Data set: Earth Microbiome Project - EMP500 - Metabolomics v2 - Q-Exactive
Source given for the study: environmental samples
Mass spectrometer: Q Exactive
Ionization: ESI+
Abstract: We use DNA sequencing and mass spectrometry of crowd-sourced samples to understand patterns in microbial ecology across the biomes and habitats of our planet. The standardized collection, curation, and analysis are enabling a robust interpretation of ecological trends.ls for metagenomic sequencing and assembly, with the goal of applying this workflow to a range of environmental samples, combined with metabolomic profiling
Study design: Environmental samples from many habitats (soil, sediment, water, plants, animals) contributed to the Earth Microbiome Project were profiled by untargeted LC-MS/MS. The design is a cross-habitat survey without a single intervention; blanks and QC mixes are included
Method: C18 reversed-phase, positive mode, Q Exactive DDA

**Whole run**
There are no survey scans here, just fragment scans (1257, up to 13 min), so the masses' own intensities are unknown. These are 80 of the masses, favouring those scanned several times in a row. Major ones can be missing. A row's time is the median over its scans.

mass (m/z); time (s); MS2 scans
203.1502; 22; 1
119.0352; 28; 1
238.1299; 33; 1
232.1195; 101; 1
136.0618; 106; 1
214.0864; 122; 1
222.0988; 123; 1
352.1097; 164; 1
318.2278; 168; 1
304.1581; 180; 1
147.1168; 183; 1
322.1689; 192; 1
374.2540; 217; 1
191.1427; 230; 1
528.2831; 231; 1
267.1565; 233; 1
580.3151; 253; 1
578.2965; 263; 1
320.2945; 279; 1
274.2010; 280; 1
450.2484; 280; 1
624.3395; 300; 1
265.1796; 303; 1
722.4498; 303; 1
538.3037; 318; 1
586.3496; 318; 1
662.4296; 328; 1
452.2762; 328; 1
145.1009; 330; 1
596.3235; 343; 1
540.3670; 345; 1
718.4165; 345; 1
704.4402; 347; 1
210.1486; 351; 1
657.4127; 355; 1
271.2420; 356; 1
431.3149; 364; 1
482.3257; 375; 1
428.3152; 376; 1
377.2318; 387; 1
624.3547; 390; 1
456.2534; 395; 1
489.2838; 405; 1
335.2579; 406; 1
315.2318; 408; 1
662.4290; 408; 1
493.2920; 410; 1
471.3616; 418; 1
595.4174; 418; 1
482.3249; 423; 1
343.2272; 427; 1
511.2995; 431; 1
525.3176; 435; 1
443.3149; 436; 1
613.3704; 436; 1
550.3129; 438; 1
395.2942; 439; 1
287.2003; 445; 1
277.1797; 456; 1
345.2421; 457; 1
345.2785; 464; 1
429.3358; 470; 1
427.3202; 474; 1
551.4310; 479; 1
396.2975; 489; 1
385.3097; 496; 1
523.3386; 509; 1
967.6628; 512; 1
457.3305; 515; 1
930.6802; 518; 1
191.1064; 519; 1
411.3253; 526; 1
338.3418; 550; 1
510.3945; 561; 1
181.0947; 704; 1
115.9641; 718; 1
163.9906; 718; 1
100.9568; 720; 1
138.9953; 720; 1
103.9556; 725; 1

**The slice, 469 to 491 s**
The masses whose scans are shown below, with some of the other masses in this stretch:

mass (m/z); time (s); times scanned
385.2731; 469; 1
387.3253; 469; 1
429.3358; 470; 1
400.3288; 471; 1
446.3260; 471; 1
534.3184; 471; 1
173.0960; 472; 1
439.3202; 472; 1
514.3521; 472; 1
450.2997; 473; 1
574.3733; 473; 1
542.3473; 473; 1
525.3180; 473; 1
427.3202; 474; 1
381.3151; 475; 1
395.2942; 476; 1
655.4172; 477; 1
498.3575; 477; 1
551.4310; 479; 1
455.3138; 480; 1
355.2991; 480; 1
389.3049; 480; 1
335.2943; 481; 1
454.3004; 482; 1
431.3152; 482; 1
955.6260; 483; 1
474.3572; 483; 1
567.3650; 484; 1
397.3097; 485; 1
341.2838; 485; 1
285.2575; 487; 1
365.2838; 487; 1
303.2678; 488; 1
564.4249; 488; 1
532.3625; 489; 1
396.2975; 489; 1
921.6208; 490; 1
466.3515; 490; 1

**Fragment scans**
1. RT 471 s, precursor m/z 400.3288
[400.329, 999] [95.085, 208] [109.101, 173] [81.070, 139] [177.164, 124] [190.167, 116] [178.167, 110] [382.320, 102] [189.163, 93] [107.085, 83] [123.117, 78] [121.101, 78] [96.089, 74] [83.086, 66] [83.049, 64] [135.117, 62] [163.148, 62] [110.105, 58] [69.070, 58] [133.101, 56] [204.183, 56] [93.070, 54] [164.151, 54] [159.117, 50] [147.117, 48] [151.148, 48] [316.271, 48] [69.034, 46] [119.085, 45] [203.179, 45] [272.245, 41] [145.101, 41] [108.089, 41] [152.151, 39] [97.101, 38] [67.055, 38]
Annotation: Ion C27H43O2+, likely [M+H]+ of C27H42O2; structure open. What was isolated is the M+1 isotope of that ion.

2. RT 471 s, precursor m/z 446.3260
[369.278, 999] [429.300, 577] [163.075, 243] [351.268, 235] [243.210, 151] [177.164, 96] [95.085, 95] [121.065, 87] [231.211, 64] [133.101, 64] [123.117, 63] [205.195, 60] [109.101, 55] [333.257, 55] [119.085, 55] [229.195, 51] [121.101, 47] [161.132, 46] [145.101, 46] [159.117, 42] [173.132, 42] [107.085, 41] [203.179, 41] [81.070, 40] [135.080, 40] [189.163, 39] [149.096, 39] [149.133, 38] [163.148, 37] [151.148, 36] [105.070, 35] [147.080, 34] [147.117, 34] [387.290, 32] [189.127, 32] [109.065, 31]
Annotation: Ion formula C27H44NO4+; adduct and structure open.
Peaks:
  429.300 C27H41O4+
  369.278 C25H37O2+
  351.268 C25H35O+
  333.257 C25H33+
  243.210 C18H27+
  231.211 C17H27+
  229.195 C17H25+
  205.195 C15H25+
  203.179 C15H23+
  177.164 C13H21+
  173.132 C13H17+
  163.075 C10H11O2+
  161.132 C12H17+
  159.117 C12H15+
  145.101 C11H13+
  135.080 C9H11O+
  121.065 C8H9O+
  119.085 C9H11+
  109.101 C8H13+
  107.085 C8H11+
  95.085 C7H11+
  81.070 C6H9+

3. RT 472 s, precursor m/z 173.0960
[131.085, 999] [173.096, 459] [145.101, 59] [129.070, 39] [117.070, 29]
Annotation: Ion formula C12H13O+; adduct and structure open.
Peaks:
  173.096 C12H13O+ precursor
  145.101 C11H13+
  131.085 C10H11+

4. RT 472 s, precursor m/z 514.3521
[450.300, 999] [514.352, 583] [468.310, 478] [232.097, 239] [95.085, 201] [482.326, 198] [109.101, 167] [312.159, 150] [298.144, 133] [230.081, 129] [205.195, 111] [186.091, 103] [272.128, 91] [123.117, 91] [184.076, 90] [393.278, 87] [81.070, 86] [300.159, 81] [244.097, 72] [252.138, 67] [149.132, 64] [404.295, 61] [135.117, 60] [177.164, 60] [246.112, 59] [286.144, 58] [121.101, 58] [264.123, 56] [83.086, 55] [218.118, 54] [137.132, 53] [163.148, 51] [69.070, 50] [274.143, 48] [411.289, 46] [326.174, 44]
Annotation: Best ion formula, uncertain: C31H48NO5+.
Peaks:
  514.352 C31H48NO5+ precursor
  482.326 C30H44NO4+
  468.310 C29H42NO4+
  450.300 C29H40NO3+
  411.289 C27H39O3+
  404.295 C28H38NO+
  393.278 C27H37O2+
  326.174 C20H24NO3+
  312.159 C19H22NO3+
  300.159 C18H22NO3+
  298.144 C18H20NO3+
  286.144 C17H20NO3+
  274.143 C16H20NO3+
  272.128 C16H18NO3+
  264.123 C14H18NO4+
  252.138 C17H18NO+
  246.112 C14H16NO3+
  244.097 C14H14NO3+
  232.097 C13H14NO3+
  230.081 C13H12NO3+
  218.118 C13H16NO2+
  205.195 C15H25+
  186.091 C12H12NO+
  184.076 C12H10NO+
  177.164 C13H21+
  163.148 C12H19+
  149.132 C11H17+
  137.132 C10H17+
  109.101 C8H13+
  95.085 C7H11+
  83.086 C6H11+
  81.070 C6H9+
  69.070 C5H9+

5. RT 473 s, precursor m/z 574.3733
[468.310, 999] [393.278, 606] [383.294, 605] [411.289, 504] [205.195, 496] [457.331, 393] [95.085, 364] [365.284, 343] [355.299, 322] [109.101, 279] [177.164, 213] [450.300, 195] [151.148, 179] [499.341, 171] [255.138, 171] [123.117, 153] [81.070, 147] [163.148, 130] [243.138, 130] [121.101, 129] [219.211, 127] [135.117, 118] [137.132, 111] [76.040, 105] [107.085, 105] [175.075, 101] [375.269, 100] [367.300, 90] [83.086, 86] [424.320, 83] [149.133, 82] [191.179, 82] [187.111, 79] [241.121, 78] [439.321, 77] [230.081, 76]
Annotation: Ion C33H52NO7+, likely [M+H]+ of C33H51NO7; structure open.
Peaks:
  499.341 C31H47O5+
  468.310 C29H42NO4+
  457.331 C29H45O4+
  439.321 C29H43O3+
  424.320 C28H42NO2+
  411.289 C27H39O3+
  393.278 C27H37O2+
  383.294 C26H39O2+
  367.300 C26H39O+
  365.284 C26H37O+
  355.299 C25H39O+
  255.138 C17H19O2+
  243.138 C16H19O2+
  241.121 C16H17O2+
  230.081 C13H12NO3+
  219.211 C16H27+
  205.195 C15H25+
  191.179 C14H23+
  187.111 C13H15O+
  177.164 C13H21+
  175.075 C11H11O2+
  163.148 C12H19+
  151.148 C11H19+
  149.133 C11H17+
  137.132 C10H17+
  109.101 C8H13+
  107.085 C8H11+
  95.085 C7H11+
  83.086 C6H11+
  81.070 C6H9+
  76.040 C2H6NO2+

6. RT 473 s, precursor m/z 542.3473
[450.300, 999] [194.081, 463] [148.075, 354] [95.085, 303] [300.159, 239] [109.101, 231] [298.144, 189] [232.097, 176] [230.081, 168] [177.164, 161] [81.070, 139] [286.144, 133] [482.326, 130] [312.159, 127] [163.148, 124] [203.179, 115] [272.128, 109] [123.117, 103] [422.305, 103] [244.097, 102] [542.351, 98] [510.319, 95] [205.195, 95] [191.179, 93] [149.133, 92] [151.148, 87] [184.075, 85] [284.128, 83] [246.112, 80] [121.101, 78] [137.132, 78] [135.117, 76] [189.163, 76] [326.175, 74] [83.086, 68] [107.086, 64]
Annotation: Ion C32H48NO6+, likely [M+H]+ of C32H47NO6; structure open.
Peaks:
  542.351 C32H48NO6+ precursor
  510.319 C31H44NO5+
  482.326 C30H44NO4+
  450.300 C29H40NO3+
  422.305 C28H40NO2+
  326.175 C20H24NO3+
  312.159 C19H22NO3+
  300.159 C18H22NO3+
  298.144 C18H20NO3+
  286.144 C17H20NO3+
  284.128 C17H18NO3+
  272.128 C16H18NO3+
  246.112 C14H16NO3+
  244.097 C14H14NO3+
  232.097 C13H14NO3+
  230.081 C13H12NO3+
  205.195 C15H25+
  203.179 C15H23+
  194.081 C10H12NO3+
  191.179 C14H23+
  189.163 C14H21+
  184.075 C12H10NO+
  177.164 C13H21+
  163.148 C12H19+
  151.148 C11H19+
  149.133 C11H17+
  148.075 C9H10NO+
  137.132 C10H17+
  109.101 C8H13+
  107.086 C8H11+
  95.085 C7H11+
  83.086 C6H11+
  81.070 C6H9+

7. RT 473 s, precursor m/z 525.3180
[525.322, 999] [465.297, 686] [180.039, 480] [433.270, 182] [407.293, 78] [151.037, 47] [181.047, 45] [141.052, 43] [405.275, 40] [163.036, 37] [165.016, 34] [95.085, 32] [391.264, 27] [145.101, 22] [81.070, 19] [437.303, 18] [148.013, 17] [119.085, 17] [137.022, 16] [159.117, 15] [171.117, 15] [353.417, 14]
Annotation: Mass differences fit C2H4O2 to 465.297. Formula candidates: C30H46NaO6+ 0.08.

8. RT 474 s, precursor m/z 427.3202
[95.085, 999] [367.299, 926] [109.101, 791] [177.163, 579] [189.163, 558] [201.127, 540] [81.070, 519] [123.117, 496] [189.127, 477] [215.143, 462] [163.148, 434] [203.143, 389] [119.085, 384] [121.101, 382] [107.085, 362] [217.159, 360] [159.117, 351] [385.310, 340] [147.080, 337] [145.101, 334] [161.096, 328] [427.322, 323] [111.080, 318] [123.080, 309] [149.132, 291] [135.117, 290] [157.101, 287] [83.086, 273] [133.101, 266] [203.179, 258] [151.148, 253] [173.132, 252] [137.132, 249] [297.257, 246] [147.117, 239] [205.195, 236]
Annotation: Ion formula C28H43O3+; adduct and structure open.
Peaks:
  427.322 C28H43O3+ precursor
  385.310 C26H41O2+
  367.299 C26H39O+
  297.257 C22H33+
  217.159 C15H21O+
  215.143 C15H19O+
  205.195 C15H25+
  203.179 C15H23+
  203.143 C14H19O+
  201.127 C14H17O+
  189.163 C14H21+
  189.127 C13H17O+
  177.163 C13H21+
  173.132 C13H17+
  163.148 C12H19+
  161.096 C11H13O+
  159.117 C12H15+
  157.101 C12H13+
  151.148 C11H19+
  149.132 C11H17+
  147.117 C11H15+
  147.080 C10H11O+
  145.101 C11H13+
  137.132 C10H17+
  123.080 C8H11O+
  119.085 C9H11+
  111.080 C7H11O+
  109.101 C8H13+
  107.085 C8H11+
  95.085 C7H11+
  83.086 C6H11+
  81.070 C6H9+

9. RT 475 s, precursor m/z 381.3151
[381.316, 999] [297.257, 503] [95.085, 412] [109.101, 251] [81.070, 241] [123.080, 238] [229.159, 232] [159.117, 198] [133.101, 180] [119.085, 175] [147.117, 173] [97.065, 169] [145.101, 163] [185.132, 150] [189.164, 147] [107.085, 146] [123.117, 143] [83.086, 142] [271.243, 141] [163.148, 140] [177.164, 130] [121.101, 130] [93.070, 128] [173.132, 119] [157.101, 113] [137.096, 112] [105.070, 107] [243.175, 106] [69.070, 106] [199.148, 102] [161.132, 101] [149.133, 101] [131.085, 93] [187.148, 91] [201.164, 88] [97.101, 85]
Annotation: Ion formula C27H41O+; adduct and structure open.
Peaks:
  381.316 C27H41O+ precursor
  297.257 C22H33+
  271.243 C20H31+
  243.175 C17H23O+
  229.159 C16H21O+
  201.164 C15H21+
  199.148 C15H19+
  189.164 C14H21+
  187.148 C14H19+
  185.132 C14H17+
  177.164 C13H21+
  173.132 C13H17+
  163.148 C12H19+
  161.132 C12H17+
  159.117 C12H15+
  157.101 C12H13+
  149.133 C11H17+
  147.117 C11H15+
  145.101 C11H13+
  137.096 C9H13O+
  131.085 C10H11+
  123.080 C8H11O+
  119.085 C9H11+
  109.101 C8H13+
  107.085 C8H11+
  105.070 C8H9+
  97.101 C7H13+
  97.065 C6H9O+
  95.085 C7H11+
  93.070 C7H9+
  83.086 C6H11+
  81.070 C6H9+
  69.070 C5H9+

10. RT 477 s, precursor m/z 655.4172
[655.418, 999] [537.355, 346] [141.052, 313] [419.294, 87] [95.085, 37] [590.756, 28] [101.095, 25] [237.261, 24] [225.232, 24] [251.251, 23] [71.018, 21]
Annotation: Ion C37H60NaO8+, likely [M+Na]+ of C37H60O8; structure open. Class: Prenol lipids.
Peaks:
  655.418 C37H60NaO8+ precursor
  141.052 C5H10NaO3+
  101.095 C6H13O+
  95.085 C7H11+

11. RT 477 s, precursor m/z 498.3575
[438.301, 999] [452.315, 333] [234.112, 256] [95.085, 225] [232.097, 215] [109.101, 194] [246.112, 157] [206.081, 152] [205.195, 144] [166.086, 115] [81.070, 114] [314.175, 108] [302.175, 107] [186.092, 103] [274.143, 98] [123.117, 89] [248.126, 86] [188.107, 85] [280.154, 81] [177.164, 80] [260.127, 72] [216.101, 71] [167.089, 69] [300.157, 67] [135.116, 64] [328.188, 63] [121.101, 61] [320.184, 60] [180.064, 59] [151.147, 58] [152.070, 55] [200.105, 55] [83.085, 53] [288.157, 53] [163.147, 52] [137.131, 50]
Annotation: Best ion formula, uncertain: C31H48NO4+.
Peaks:
  452.315 C29H42NO3+
  438.301 C28H40NO3+
  314.175 C19H24NO3+
  302.175 C18H24NO3+
  280.154 C15H22NO4+
  274.143 C16H20NO3+
  246.112 C14H16NO3+
  234.112 C13H16NO3+
  232.097 C13H14NO3+
  206.081 C11H12NO3+
  205.195 C15H25+
  188.107 C12H14NO+
  186.092 C12H12NO+
  177.164 C13H21+
  166.086 C9H12NO2+
  163.147 C12H19+
  152.070 C8H10NO2+
  151.147 C11H19+
  137.131 C10H17+
  109.101 C8H13+
  95.085 C7H11+
  83.085 C6H11+
  81.070 C6H9+

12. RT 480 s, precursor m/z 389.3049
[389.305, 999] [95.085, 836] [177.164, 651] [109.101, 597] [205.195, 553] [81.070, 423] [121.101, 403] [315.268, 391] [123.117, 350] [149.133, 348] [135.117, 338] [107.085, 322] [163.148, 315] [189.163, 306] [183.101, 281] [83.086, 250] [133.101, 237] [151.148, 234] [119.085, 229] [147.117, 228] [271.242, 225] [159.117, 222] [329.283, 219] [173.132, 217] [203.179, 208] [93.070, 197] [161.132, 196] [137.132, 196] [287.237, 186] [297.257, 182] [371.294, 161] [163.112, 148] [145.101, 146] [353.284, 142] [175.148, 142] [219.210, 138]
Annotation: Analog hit: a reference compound | CC(CCC(O)C(C)C(=O)O)C1CCC2C3C(O)CC4CC(O)CCC4(C)C3CCC12C | [M+H-2H2O]+ | delta -26.0157 | -C2H2. Ion formula C25H41O3+. The link is tentative.
Peaks:
  389.305 C25H41O3+ precursor
  371.294 C25H39O2+
  315.268 C22H35O+
  297.257 C22H33+
  203.179 C15H23+
  189.163 C14H21+
  177.164 C13H21+
  175.148 C13H19+
  173.132 C13H17+
  163.148 C12H19+
  161.132 C12H17+
  159.117 C12H15+
  151.148 C11H19+
  149.133 C11H17+
  147.117 C11H15+
  145.101 C11H13+
  137.132 C10H17+
  119.085 C9H11+
  109.101 C8H13+
  107.085 C8H11+
  95.085 C7H11+
  93.070 C7H9+
  83.086 C6H11+
  81.070 C6H9+

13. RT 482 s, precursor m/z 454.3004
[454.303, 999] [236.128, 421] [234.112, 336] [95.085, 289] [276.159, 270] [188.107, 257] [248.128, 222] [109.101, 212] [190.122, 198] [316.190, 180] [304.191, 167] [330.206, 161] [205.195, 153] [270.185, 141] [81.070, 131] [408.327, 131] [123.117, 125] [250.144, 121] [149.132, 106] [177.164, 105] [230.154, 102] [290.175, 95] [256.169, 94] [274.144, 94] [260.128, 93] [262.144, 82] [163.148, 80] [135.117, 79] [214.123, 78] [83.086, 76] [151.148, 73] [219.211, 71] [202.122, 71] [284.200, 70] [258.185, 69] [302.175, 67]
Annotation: Fragments with one fitting formula: 163.148 C12H19+, 151.148 C11H19+, 149.132 C11H17+, 109.101 C8H13+, 95.085 C7H11+, 83.086 C6H11+, 81.070 C6H9+.

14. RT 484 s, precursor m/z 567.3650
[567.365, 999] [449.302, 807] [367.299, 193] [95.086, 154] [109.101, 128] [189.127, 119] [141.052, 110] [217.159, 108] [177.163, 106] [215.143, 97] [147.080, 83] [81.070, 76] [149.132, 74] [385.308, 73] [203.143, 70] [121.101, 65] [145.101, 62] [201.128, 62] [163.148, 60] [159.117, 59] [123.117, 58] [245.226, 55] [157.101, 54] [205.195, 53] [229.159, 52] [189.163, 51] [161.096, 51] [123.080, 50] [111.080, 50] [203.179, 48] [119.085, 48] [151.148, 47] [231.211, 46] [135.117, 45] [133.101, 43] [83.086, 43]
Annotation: Ion C33H52NaO6+, likely [M+Na]+ of C33H52O6; structure open.
Peaks:
  567.365 C33H52NaO6+ precursor
  449.302 C28H42NaO3+
  367.299 C26H39O+
  245.226 C18H29+
  231.211 C17H27+
  229.159 C16H21O+
  217.159 C15H21O+
  215.143 C15H19O+
  205.195 C15H25+
  203.179 C15H23+
  203.143 C14H19O+
  201.128 C14H17O+
  189.163 C14H21+
  189.127 C13H17O+
  177.163 C13H21+
  163.148 C12H19+
  161.096 C11H13O+
  159.117 C12H15+
  157.101 C12H13+
  151.148 C11H19+
  149.132 C11H17+
  147.080 C10H11O+
  145.101 C11H13+
  141.052 C5H10NaO3+
  123.080 C8H11O+
  119.085 C9H11+
  111.080 C7H11O+
  109.101 C8H13+
  95.086 C7H11+
  83.086 C6H11+
  81.070 C6H9+

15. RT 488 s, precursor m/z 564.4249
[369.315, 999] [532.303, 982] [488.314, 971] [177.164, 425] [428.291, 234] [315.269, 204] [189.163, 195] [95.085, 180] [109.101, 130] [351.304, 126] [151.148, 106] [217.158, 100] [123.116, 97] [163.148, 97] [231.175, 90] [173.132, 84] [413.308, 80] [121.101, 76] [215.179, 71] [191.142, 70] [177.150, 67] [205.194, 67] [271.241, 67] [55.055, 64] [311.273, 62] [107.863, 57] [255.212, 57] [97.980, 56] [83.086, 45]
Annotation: Best ion formula, uncertain: C33H58NO6+.
Peaks:
  369.315 C26H41O+
  315.269 C22H35O+
  311.273 C23H35+
  271.241 C20H31+
  217.158 C15H21O+
  215.179 C16H23+
  205.194 C15H25+
  189.163 C14H21+
  177.164 C13H21+
  173.132 C13H17+
  163.148 C12H19+
  151.148 C11H19+
  109.101 C8H13+
  95.085 C7H11+
  83.086 C6H11+
  55.055 C4H7+

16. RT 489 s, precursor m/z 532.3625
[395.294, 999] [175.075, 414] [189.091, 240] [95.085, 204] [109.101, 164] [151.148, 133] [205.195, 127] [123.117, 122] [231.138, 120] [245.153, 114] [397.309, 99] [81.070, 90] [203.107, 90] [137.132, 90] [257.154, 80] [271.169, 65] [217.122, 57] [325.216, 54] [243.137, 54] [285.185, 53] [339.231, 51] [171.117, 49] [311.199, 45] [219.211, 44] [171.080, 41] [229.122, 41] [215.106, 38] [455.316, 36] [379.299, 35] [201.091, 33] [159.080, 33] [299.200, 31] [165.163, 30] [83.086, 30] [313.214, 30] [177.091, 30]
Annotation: Ion formula C31H50NO6+; adduct and structure open.
Peaks:
  397.309 C27H41O2+
  395.294 C27H39O2+
  339.231 C23H31O2+
  325.216 C22H29O2+
  311.199 C21H27O2+
  285.185 C19H25O2+
  271.169 C18H23O2+
  257.154 C17H21O2+
  245.153 C16H21O2+
  243.137 C16H19O2+
  231.138 C15H19O2+
  229.122 C15H17O2+
  219.211 C16H27+
  217.122 C14H17O2+
  205.195 C15H25+
  203.107 C13H15O2+
  189.091 C12H13O2+
  175.075 C11H11O2+
  171.117 C13H15+
  171.080 C12H11O+
  151.148 C11H19+
  137.132 C10H17+
  109.101 C8H13+
  95.085 C7H11+
  81.070 C6H9+

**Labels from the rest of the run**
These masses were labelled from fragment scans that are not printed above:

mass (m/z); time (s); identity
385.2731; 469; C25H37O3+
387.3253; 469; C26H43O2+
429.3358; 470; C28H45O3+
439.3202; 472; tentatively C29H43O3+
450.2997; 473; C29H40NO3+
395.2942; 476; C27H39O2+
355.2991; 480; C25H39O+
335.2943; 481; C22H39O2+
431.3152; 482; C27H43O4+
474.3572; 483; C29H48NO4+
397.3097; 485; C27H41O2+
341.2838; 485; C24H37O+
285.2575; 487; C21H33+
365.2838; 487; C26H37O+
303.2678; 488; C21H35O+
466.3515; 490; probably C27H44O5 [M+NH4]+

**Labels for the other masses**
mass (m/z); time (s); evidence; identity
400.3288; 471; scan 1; perhaps an isotope peak of C27H43O2+
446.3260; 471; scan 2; C27H44NO4+
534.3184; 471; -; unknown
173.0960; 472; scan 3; C12H13O+
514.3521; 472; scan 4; tentatively C31H48NO5+
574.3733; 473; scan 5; probably C33H51NO7 [M+H]+
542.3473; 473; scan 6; probably C32H47NO6 [M+H]+
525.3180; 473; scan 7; unknown
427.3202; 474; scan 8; C28H43O3+
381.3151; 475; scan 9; C27H41O+
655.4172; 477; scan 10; probably C37H60O8 [M+Na]+
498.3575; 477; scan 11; tentatively C31H48NO4+
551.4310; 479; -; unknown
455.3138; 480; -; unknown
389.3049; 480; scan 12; C25H41O3+
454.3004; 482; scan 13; unknown
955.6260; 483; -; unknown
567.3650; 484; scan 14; probably C33H52O6 [M+Na]+
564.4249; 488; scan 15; tentatively C33H58NO6+
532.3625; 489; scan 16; C31H50NO6+
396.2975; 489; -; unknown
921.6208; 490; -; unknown